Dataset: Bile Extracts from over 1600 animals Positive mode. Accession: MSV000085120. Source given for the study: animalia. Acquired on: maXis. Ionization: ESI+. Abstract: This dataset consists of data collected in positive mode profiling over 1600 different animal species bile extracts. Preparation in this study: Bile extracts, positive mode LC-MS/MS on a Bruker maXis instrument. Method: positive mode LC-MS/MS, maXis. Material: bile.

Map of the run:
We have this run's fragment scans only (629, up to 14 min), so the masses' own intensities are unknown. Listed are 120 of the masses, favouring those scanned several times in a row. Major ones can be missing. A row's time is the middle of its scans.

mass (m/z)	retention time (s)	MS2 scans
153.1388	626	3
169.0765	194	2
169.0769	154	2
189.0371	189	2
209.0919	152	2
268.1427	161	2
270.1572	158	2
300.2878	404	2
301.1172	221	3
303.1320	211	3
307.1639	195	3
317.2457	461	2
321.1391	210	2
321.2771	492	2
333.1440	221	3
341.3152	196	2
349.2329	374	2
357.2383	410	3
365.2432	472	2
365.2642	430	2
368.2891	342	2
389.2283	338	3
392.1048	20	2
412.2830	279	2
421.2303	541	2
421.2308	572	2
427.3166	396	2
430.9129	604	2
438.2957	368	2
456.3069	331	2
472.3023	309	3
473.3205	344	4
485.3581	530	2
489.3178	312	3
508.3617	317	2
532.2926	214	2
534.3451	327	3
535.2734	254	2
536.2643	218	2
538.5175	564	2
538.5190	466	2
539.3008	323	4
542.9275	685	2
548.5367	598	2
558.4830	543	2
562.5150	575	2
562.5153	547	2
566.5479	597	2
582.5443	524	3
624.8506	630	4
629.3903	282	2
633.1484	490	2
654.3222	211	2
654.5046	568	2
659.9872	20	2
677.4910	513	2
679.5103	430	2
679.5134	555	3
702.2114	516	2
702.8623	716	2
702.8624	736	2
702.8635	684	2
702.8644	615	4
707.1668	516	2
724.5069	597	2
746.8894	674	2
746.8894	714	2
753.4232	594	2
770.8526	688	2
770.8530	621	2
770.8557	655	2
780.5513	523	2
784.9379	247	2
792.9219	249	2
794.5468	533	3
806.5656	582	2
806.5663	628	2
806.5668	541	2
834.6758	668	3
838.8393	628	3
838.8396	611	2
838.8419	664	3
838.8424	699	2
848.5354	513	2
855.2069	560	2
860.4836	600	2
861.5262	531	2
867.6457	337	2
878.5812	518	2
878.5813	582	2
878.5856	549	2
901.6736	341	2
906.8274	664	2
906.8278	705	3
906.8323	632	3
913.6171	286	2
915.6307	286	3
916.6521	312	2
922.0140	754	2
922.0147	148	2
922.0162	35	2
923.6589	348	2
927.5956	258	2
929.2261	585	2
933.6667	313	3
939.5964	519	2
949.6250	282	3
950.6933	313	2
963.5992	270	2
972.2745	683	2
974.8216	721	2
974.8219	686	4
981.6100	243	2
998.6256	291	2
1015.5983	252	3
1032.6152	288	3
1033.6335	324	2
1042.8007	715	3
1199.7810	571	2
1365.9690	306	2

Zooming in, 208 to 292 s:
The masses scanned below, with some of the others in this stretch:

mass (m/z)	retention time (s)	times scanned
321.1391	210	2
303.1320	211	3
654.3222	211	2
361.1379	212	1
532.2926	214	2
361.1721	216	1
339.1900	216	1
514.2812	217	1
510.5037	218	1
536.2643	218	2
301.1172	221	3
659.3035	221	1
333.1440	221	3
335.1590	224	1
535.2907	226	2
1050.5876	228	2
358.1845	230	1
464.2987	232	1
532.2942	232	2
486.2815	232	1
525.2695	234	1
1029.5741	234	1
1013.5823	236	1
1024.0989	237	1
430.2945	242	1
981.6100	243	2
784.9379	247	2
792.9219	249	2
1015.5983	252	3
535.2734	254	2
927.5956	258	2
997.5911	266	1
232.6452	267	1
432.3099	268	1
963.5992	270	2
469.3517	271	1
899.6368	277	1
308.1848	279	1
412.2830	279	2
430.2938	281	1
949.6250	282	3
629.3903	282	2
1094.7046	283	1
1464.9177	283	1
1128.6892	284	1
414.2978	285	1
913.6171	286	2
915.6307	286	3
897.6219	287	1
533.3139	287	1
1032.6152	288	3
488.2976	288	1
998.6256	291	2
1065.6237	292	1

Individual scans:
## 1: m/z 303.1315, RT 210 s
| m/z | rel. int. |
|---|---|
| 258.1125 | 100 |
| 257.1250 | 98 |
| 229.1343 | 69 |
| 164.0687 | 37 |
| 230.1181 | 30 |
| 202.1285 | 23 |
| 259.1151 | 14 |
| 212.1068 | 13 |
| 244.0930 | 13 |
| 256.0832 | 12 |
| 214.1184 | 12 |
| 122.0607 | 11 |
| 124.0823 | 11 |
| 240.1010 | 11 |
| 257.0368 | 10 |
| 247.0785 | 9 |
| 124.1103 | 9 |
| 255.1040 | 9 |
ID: Likely formula C16H18N2O4 ([M+H]+, ion C16H19N2O4+). A better scan would help confirm this.
Fragment ions: 258.1125: C15H16NO3+; 240.1010: C15H14NO2+; 230.1181: C14H16NO2+; 229.1343: C14H17N2O+; 212.1068: C14H14NO+; 122.0607: C7H8NO+

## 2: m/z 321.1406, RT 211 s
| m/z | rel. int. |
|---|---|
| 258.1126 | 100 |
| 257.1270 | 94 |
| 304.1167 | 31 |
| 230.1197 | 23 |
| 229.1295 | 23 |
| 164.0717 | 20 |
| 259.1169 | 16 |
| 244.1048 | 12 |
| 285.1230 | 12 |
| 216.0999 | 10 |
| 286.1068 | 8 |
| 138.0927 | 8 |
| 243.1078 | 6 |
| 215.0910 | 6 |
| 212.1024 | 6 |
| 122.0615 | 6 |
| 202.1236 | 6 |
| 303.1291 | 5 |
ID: Likely formula C16H20N2O5 ([M+H]+, ion C16H21N2O5+).
Fragment ions: 304.1167: C16H18NO5+; 286.1068: C16H16NO4+; 285.1230: C16H17N2O3+; 258.1126: C15H16NO3+; 257.1270: C15H17N2O2+; 216.0999: C13H14NO2+; 215.0910: C10H15O5+; 202.1236: C13H16NO+; 164.0717: C9H10NO2+

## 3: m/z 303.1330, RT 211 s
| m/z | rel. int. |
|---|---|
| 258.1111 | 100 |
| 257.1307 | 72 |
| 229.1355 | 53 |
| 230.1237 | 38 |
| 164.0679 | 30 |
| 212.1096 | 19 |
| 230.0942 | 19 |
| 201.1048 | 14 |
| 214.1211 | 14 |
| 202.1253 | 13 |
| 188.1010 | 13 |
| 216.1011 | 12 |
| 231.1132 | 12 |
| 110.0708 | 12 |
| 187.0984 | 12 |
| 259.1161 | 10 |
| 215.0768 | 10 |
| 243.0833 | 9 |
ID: Composition C16H19N2O4+; not identified further. A better scan would help confirm this.

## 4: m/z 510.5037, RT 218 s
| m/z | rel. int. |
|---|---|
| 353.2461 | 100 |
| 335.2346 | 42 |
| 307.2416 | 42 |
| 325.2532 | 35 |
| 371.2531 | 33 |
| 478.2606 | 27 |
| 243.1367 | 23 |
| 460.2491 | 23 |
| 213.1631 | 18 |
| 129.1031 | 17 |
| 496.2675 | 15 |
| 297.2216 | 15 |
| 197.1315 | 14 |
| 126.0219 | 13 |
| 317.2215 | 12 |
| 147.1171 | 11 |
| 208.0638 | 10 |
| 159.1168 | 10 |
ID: Fragments with one fitting formula: 159.1168 C12H15+, 147.1171 C11H15+, 129.1031 C6H13N2O+. Formula: undetermined. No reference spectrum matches.

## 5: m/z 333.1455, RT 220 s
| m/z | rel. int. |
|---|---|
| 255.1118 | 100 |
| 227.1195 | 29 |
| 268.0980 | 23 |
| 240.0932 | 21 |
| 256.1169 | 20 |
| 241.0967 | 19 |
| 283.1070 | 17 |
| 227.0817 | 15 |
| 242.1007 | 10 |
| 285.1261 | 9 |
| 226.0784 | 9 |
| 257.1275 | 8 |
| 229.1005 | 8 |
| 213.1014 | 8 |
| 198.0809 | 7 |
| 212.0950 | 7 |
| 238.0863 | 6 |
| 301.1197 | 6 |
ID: Likely formula C17H20N2O5 ([M+H]+, ion C17H21N2O5+).
Fragment ions: 301.1197: C16H17N2O4+; 283.1070: C16H15N2O3+; 268.0980: C16H14NO3+; 257.1275: C15H17N2O2+; 255.1118: C15H15N2O2+; 242.1007: C11H16NO5+; 241.0967: C14H13N2O2+; 238.0863: C15H12NO2+; 227.1195: C14H15N2O+; 227.0817: C13H11N2O2+; 213.1014: C13H13N2O+

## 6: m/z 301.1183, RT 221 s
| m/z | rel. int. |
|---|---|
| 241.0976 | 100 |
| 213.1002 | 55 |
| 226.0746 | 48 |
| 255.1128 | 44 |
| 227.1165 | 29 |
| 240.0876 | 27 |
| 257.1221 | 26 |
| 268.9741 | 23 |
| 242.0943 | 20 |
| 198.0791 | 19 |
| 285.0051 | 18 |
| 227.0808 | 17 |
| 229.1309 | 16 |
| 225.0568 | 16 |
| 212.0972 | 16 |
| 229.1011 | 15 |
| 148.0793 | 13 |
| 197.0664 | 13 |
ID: Likely formula C16H16N2O4 ([M+H]+, ion C16H17N2O4+).
Fragment ions: 255.1128: C15H15N2O2+; 241.0976: C14H13N2O2+; 227.1165: C14H15N2O+; 213.1002: C13H13N2O+

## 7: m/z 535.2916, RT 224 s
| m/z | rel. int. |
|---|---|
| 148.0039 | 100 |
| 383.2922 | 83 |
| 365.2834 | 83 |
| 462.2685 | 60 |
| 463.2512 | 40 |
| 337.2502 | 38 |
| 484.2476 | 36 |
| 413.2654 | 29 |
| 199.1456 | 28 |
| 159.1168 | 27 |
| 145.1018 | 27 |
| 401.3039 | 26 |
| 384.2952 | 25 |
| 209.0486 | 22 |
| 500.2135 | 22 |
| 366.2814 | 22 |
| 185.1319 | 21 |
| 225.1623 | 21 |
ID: Composition C26H47O9S+; not identified further. A better scan would help confirm this.

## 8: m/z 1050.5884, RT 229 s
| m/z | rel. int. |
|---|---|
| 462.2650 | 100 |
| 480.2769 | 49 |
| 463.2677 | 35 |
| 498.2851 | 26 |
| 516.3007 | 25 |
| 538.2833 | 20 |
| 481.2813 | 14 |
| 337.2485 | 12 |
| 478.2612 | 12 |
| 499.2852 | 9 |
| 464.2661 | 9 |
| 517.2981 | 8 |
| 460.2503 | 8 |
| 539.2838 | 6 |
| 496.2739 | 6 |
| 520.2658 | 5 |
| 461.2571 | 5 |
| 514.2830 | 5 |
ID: Tentative composition C52H92NO16S2+. Another ion of the same compound would help confirm this.

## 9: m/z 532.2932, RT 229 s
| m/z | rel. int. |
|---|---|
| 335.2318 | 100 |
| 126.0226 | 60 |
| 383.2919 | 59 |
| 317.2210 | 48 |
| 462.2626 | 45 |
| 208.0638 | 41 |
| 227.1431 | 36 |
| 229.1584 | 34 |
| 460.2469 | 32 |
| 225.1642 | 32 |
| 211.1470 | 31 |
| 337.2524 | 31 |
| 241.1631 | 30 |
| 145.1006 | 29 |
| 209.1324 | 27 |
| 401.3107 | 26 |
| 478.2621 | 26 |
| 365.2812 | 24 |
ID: Likely formula C26H45NO8S ([M+H]+, ion C26H46NO8S+). Class: Steroids and steroid derivatives.
Possible structures for C26H45NO8S [M+H]+ (probability): CC(CCC(=O)NCCS(=O)(=O)O)C1CCC2(O)C3C(O)CC4CC(O)CC(O)C4(C)C3CCC12C, p=0.08; CC(CCC(=O)NCCS(=O)(=O)O)C1CCC2C3C(O)CC4C(O)C(O)CCC4(C)C3CC(O)C12C, p=0.08; other, p=0.84
Fragment ions: 478.2621: C26H40NO5S+; 401.3107: C23H45O3S+; 337.2524: C24H33O+; 241.1631: C14H25OS+; 229.1584: C16H21O+; 227.1431: C16H19O+; 225.1642: C17H21+; 211.1470: C16H19+; 209.1324: C16H17+; 208.0638: C7H14NO4S+; 145.1006: C11H13+; 126.0226: C2H8NO3S+

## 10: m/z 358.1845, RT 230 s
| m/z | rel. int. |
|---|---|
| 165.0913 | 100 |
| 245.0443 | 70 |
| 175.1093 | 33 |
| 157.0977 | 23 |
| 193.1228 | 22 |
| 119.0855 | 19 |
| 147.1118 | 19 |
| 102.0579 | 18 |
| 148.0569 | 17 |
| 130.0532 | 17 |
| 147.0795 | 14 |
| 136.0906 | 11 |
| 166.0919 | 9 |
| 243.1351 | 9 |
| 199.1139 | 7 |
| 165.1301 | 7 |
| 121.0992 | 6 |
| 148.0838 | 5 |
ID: Fragments with one fitting formula: 147.1118 C6H15N2O2+, 119.0855 C9H11+. Formula: undetermined. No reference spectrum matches.

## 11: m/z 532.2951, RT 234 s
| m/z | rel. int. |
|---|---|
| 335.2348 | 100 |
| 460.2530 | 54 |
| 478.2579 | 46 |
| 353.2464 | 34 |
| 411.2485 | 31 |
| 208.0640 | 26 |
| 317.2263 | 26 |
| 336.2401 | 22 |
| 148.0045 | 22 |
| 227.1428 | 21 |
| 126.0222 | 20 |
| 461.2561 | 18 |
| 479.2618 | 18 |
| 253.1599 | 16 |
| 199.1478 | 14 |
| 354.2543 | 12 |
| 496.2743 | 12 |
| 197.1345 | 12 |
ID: Tentative composition C26H46NO8S+.
Fragment ions: 496.2743: C26H42NO6S+; 460.2530: C26H38NO4S+; 353.2464: C24H33O2+; 335.2348: C24H31O+; 317.2263: C24H29+; 227.1428: C16H19O+; 208.0640: C7H14NO4S+; 199.1478: C15H19+; 197.1345: C12H21S+; 126.0222: C2H8NO3S+

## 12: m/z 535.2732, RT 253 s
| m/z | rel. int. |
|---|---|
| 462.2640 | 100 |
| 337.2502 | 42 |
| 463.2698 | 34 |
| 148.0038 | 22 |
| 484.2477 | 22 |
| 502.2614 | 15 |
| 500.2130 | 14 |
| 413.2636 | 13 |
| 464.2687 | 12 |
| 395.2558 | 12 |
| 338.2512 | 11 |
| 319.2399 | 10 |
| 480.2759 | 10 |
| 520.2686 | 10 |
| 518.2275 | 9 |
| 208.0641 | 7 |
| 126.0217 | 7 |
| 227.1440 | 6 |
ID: Tentative composition C27H44NaO7S+. Another ion of the same compound would help confirm this.
Fragment ions: 413.2636: C24H38NaO4+

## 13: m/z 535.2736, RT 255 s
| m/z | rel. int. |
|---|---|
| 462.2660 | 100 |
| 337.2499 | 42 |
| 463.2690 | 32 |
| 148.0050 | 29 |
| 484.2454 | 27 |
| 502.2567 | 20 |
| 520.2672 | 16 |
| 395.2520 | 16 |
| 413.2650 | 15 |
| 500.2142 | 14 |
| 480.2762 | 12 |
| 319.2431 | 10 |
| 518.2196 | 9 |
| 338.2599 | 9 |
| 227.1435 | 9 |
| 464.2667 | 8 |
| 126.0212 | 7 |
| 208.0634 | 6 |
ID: Tentative composition C27H44NaO7S+. Another ion of the same compound would help confirm this.
Fragment ions: 395.2520: C24H36NaO3+

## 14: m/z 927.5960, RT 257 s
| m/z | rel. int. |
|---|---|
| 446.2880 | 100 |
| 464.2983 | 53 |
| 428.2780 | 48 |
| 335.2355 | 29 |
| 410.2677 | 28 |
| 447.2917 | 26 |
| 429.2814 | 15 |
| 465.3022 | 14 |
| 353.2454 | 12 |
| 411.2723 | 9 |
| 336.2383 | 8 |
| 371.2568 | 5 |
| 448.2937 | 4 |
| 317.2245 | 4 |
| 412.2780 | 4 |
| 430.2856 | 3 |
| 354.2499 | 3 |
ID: Tentative composition C52H83N2O12+. Class: Steroids and steroid derivatives.
Fragment ions: 464.2983: C26H42NO6+; 446.2880: C26H40NO5+; 428.2780: C26H38NO4+; 410.2677: C26H36NO3+; 371.2568: C24H35O3+; 335.2355: C24H31O+

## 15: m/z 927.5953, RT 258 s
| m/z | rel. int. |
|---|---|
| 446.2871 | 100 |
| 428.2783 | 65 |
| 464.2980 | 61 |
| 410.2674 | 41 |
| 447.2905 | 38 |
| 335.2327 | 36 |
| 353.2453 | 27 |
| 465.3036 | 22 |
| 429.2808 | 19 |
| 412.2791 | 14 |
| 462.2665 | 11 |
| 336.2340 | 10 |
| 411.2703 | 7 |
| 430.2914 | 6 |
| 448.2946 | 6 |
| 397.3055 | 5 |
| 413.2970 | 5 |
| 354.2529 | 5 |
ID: Tentative composition C52H83N2O12+. Class: Steroids and steroid derivatives.
Fragment ions: 428.2783: C26H38NO4+; 413.2970: C29H37N2+; 410.2674: C26H36NO3+; 397.3055: C22H41N2O4+; 335.2327: C19H31N2O3+

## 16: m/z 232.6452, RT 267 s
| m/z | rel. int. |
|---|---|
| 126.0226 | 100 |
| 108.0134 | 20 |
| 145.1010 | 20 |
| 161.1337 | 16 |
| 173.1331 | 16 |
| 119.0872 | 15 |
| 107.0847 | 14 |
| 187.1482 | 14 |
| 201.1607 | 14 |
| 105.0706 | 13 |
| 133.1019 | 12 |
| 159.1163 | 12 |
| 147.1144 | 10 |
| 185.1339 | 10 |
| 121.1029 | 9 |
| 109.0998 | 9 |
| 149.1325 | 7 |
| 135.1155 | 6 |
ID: Formula: undetermined. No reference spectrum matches.

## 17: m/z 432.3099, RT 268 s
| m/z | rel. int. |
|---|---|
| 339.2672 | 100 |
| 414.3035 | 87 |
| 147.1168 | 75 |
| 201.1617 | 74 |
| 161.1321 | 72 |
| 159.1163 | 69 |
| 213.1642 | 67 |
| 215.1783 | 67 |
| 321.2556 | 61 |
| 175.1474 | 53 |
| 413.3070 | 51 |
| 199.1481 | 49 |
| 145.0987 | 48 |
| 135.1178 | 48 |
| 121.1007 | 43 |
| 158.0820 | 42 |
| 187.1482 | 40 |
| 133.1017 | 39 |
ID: Likely Glycoursodeoxycholic acid, CC(CCC(=O)NCC(=O)O)C1CCC2C3C(O)CC4CC(O)CCC4(C)C3CCC12C or a close isomer (C26H43NO5, [M+H-H2O]+). Class: Steroids and steroid derivatives.
Possible structures (probability): Glycoursodeoxycholic acid, CC(CCC(=O)NCC(=O)O)C1CCC2C3C(O)CC4CC(O)CCC4(C)C3CCC12C as [M+H-H2O]+, p=0.18; CC(CCC(=O)NCC(=O)O)C1CCC2C3CC=C4CC(O)CCC4(C)C3CCC12C as [M+H]+, p=0.06; Glycohyodeoxycholic acid, CC(CCC(=O)NCC(=O)O)C1CCC2C3CC(O)C4CC(O)CCC4(C)C3CCC12C as [M+H-H2O]+, p=0.04; other, p=0.72
Fragment ions: 339.2672: C24H35O+; 321.2556: C24H33+; 215.1783: C16H23+; 213.1642: C16H21+; 199.1481: C15H19+; 187.1482: C14H19+; 175.1474: C13H19+; 161.1321: C12H17+; 159.1163: C12H15+; 158.0820: C7H12NO3+; 147.1168: C11H15+; 135.1178: C10H15+; 133.1017: C10H13+; 121.1007: C9H13+

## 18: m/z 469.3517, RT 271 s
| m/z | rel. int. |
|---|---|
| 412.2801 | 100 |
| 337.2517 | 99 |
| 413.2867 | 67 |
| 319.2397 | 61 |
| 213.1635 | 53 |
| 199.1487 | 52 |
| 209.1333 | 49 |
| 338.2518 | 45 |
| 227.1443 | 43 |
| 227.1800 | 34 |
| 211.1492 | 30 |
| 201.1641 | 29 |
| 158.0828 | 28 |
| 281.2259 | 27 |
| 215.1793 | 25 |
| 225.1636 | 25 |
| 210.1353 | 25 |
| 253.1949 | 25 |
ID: Tentative composition C27H49O6+.
Possible structures for C27H48O6 [M+H]+ (probability): Scymnol, CC(CCC(O)C(CO)CO)C1CCC2C3C(O)CC4CC(O)CCC4(C)C3CC(O)C12C, p=0.37; other, p=0.63
Fragment ions: 413.2867: C23H41O6+; 337.2517: C24H33O+; 253.1949: C19H25+; 227.1800: C17H23+; 227.1443: C16H19O+; 225.1636: C17H21+; 215.1793: C16H23+; 213.1635: C16H21+; 211.1492: C16H19+; 209.1333: C16H17+; 201.1641: C15H21+; 199.1487: C15H19+

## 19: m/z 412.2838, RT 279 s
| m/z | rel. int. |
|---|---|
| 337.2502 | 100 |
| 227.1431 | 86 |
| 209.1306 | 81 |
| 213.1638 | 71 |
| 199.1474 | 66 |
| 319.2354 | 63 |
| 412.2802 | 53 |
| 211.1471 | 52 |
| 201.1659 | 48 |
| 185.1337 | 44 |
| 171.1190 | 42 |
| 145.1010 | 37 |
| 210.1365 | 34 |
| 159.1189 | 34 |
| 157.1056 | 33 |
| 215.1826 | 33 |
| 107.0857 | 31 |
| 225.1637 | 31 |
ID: Mass differences fit C2H5NO2 to 337.2502. Fragments with one fitting formula: 145.1010 C11H13+, 107.0857 C8H11+. Formula: undetermined. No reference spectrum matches.

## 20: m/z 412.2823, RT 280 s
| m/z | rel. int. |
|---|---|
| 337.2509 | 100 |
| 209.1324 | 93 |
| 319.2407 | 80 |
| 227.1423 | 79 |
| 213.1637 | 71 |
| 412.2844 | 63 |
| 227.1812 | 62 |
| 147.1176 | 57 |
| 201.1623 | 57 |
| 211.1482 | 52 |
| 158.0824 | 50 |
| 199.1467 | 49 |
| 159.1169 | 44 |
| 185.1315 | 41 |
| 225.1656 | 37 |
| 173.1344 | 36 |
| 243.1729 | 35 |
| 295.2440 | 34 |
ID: Likely formula C26H41NO5 ([M+H-2H2O]+, ion C26H38NO3+). Class: Steroids and steroid derivatives.
Fragment ions: 412.2844: C26H38NO3+ (precursor); 337.2509: C24H33O+; 319.2407: C24H31+; 295.2440: C22H31+; 243.1729: C17H23O+; 227.1423: C16H19O+; 213.1637: C16H21+; 211.1482: C16H19+; 209.1324: C16H17+; 201.1623: C15H21+; 199.1467: C15H19+; 185.1315: C14H17+; 159.1169: C12H15+; 147.1176: C11H15+

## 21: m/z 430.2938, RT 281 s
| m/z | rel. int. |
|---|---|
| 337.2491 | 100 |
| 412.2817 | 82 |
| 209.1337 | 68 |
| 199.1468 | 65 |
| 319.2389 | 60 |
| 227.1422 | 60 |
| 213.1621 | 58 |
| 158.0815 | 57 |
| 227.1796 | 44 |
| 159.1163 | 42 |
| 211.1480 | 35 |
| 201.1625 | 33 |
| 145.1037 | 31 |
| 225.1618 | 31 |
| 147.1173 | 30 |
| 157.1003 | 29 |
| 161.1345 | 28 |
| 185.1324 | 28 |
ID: Appears at about the same time as scan 20, and together they fit one molecule, C26H41NO5, as [M+H-2H2O]+ there and [M+H-H2O]+ here. So this ion is probably C26H40NO4+.
Fragment ions: 412.2817: C26H38NO3+; 227.1796: C17H23+; 227.1422: C16H19O+; 225.1618: C17H21+; 213.1621: C16H21+; 211.1480: C16H19+; 209.1337: C16H17+; 201.1625: C15H21+; 199.1468: C15H19+; 185.1324: C14H17+; 159.1163: C12H15+; 158.0815: C7H12NO3+; 157.1003: C12H13+; 147.1173: C11H15+

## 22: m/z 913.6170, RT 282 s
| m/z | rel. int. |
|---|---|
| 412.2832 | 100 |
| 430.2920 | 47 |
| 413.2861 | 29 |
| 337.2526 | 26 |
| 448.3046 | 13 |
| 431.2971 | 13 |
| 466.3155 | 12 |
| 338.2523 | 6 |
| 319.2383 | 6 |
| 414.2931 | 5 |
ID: [M+H]+ of C52H84N2O11; best candidate, uncertain: CC(CCC(=O)NCC(=O)OC1CCC2(C)C(C1)CC(O)C1C2CC(O)C2(C)C(C(C)CCC(=O)NCC(=O)O)CCC12)C1CCC2C3C(O)CC4CC(O)CCC4(C)C3CC(O)C12C.
Possible structures for C52H84N2O11 [M+H]+ (probability): CC(CCC(=O)NCC(=O)OC1CCC2(C)C(C1)CC(O)C1C2CC(O)C2(C)C(C(C)CCC(=O)NCC(=O)O)CCC12)C1CCC2C3C(O)CC4CC(O)CCC4(C)C3CC(O)C12C, p=0.52; other, p=0.48
Fragment ions: 466.3155: C26H44NO6+; 448.3046: C26H42NO5+; 412.2832: C26H38NO3+; 338.2523: C16H36NO6+; 337.2526: C24H33O+; 319.2383: C19H31N2O2+

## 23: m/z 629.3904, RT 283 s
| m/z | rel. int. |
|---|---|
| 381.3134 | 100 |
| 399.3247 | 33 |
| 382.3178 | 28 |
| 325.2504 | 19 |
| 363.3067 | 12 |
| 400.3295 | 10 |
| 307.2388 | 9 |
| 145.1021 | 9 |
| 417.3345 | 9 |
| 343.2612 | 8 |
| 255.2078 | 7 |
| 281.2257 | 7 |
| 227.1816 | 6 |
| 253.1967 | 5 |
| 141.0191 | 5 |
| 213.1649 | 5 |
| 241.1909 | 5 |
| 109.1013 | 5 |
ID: Likely formula C33H56O11 ([M+H]+, ion C33H57O11+). Much of the strong signal is not assigned to this ion.

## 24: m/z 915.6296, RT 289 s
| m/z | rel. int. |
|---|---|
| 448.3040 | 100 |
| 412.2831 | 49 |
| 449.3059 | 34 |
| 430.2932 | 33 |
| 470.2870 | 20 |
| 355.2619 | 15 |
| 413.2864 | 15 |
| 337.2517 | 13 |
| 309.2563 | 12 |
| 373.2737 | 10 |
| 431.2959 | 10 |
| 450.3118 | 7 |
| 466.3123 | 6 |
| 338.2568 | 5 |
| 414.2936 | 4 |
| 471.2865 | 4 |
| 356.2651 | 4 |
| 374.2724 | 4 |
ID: Tentative composition C52H92KO10+. Another ion of the same compound would help confirm this.
Fragment ions: 373.2737: C24H37O3+

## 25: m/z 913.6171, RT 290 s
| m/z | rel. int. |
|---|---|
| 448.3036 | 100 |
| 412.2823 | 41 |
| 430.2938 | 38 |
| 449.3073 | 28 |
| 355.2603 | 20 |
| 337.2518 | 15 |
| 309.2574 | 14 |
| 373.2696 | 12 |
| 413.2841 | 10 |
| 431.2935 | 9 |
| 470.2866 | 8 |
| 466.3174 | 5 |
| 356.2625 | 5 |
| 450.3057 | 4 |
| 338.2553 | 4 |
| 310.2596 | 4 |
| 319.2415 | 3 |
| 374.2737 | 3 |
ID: Tentative composition C52H85N2O11+. A better scan would help confirm this.
Possible structures for C52H84N2O11 [M+H]+ (probability): CC(CCC(=O)NCC(=O)OC1CCC2(C)C(C1)CC(O)C1C2CC(O)C2(C)C(C(C)CCC(=O)NCC(=O)O)CCC12)C1CCC2C3C(O)CC4CC(O)CCC4(C)C3CC(O)C12C, p=0.25; CC(CCC(=O)NCC(=O)OC1CC2C(C(O)CC3CC(O)CCC32C)C2CCC(C(C)CCC(=O)C(N)C(=O)O)C12C)C1CCC2C3C(O)CC4CC(O)CCC4(C)C3CC(O)C12C, p=0.06; other, p=0.69
Fragment ions: 466.3174: C26H44NO6+; 448.3036: C26H42NO5+; 431.2935: C30H39O2+; 430.2938: C26H40NO4+; 412.2823: C26H38NO3+; 373.2696: C19H37N2O5+; 337.2518: C24H33O+; 309.2574: C23H33+

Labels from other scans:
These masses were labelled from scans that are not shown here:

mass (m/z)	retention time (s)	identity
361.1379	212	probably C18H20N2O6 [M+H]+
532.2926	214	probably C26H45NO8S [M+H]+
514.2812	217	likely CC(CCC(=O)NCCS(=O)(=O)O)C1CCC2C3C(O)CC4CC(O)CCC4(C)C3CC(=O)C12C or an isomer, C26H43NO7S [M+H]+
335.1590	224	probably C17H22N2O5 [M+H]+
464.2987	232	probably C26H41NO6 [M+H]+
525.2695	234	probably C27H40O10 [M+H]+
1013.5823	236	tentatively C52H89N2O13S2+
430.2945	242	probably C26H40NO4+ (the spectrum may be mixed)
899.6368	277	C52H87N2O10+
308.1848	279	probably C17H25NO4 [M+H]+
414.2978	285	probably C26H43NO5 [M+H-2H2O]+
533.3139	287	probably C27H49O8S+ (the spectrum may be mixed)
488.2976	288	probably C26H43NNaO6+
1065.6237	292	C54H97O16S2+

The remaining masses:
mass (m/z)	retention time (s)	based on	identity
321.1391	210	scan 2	probably C16H20N2O5 [M+H]+
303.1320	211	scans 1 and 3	probably C16H18N2O4 [M+H]+
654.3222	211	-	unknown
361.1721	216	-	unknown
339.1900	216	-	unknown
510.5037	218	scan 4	unknown
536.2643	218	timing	probably [M+Na]+ of the molecule that gives 514.2812 (C26H43NO7S)
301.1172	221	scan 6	probably C16H16N2O4 [M+H]+
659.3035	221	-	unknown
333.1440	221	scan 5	probably C17H20N2O5 [M+H]+
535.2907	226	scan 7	probably C26H47O9S+
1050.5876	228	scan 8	tentatively C52H92NO16S2+
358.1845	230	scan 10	unknown
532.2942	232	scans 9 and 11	probably C26H45NO8S [M+H]+
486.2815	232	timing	probably [M+Na]+ of the molecule that gives 464.2987 (C26H41NO6)
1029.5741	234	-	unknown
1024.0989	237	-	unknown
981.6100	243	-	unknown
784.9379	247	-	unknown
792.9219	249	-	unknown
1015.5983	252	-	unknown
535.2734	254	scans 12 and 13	tentatively C27H44NaO7S+
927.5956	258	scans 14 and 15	tentatively C52H83N2O12+
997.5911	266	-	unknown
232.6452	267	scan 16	unknown
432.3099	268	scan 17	likely Glycoursodeoxycholic acid or an isomer, C26H43NO5 [M+H-H2O]+
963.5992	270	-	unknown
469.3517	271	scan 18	tentatively C27H49O6+
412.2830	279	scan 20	probably C26H41NO5 [M+H-2H2O]+
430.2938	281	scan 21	C26H40NO4+
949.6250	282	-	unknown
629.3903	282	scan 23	probably C33H56O11 [M+H]+ (the spectrum may be mixed)
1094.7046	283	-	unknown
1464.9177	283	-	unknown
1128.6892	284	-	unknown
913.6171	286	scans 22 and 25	tentatively CC(CCC(=O)NCC(=O)OC1CCC2(C)C(C1)CC(O)C1C2CC(O)C2(C)C(C(C)CCC(=O)NCC(=O)O)CCC12)C1CCC2C3C(O)CC4CC(O)CCC4(C)C3CC(O)C12C, C52H84N2O11 [M+H]+
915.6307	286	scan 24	tentatively C52H92KO10+
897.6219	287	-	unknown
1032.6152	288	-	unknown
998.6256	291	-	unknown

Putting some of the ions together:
- At 217 s, 2 masses probably come from one molecule, likely CC(CCC(=O)NCCS(=O)(=O)O)C1CCC2C3C(O)CC4CC(O)CCC4(C)C3CC(=O)C12C or an isomer (C26H43NO7S): 514.2812 [M+H]+ and 536.2643 [M+Na]+.
- At 232 s, 2 masses probably come from one molecule, C26H41NO6: 464.2987 [M+H]+ and 486.2815 [M+Na]+.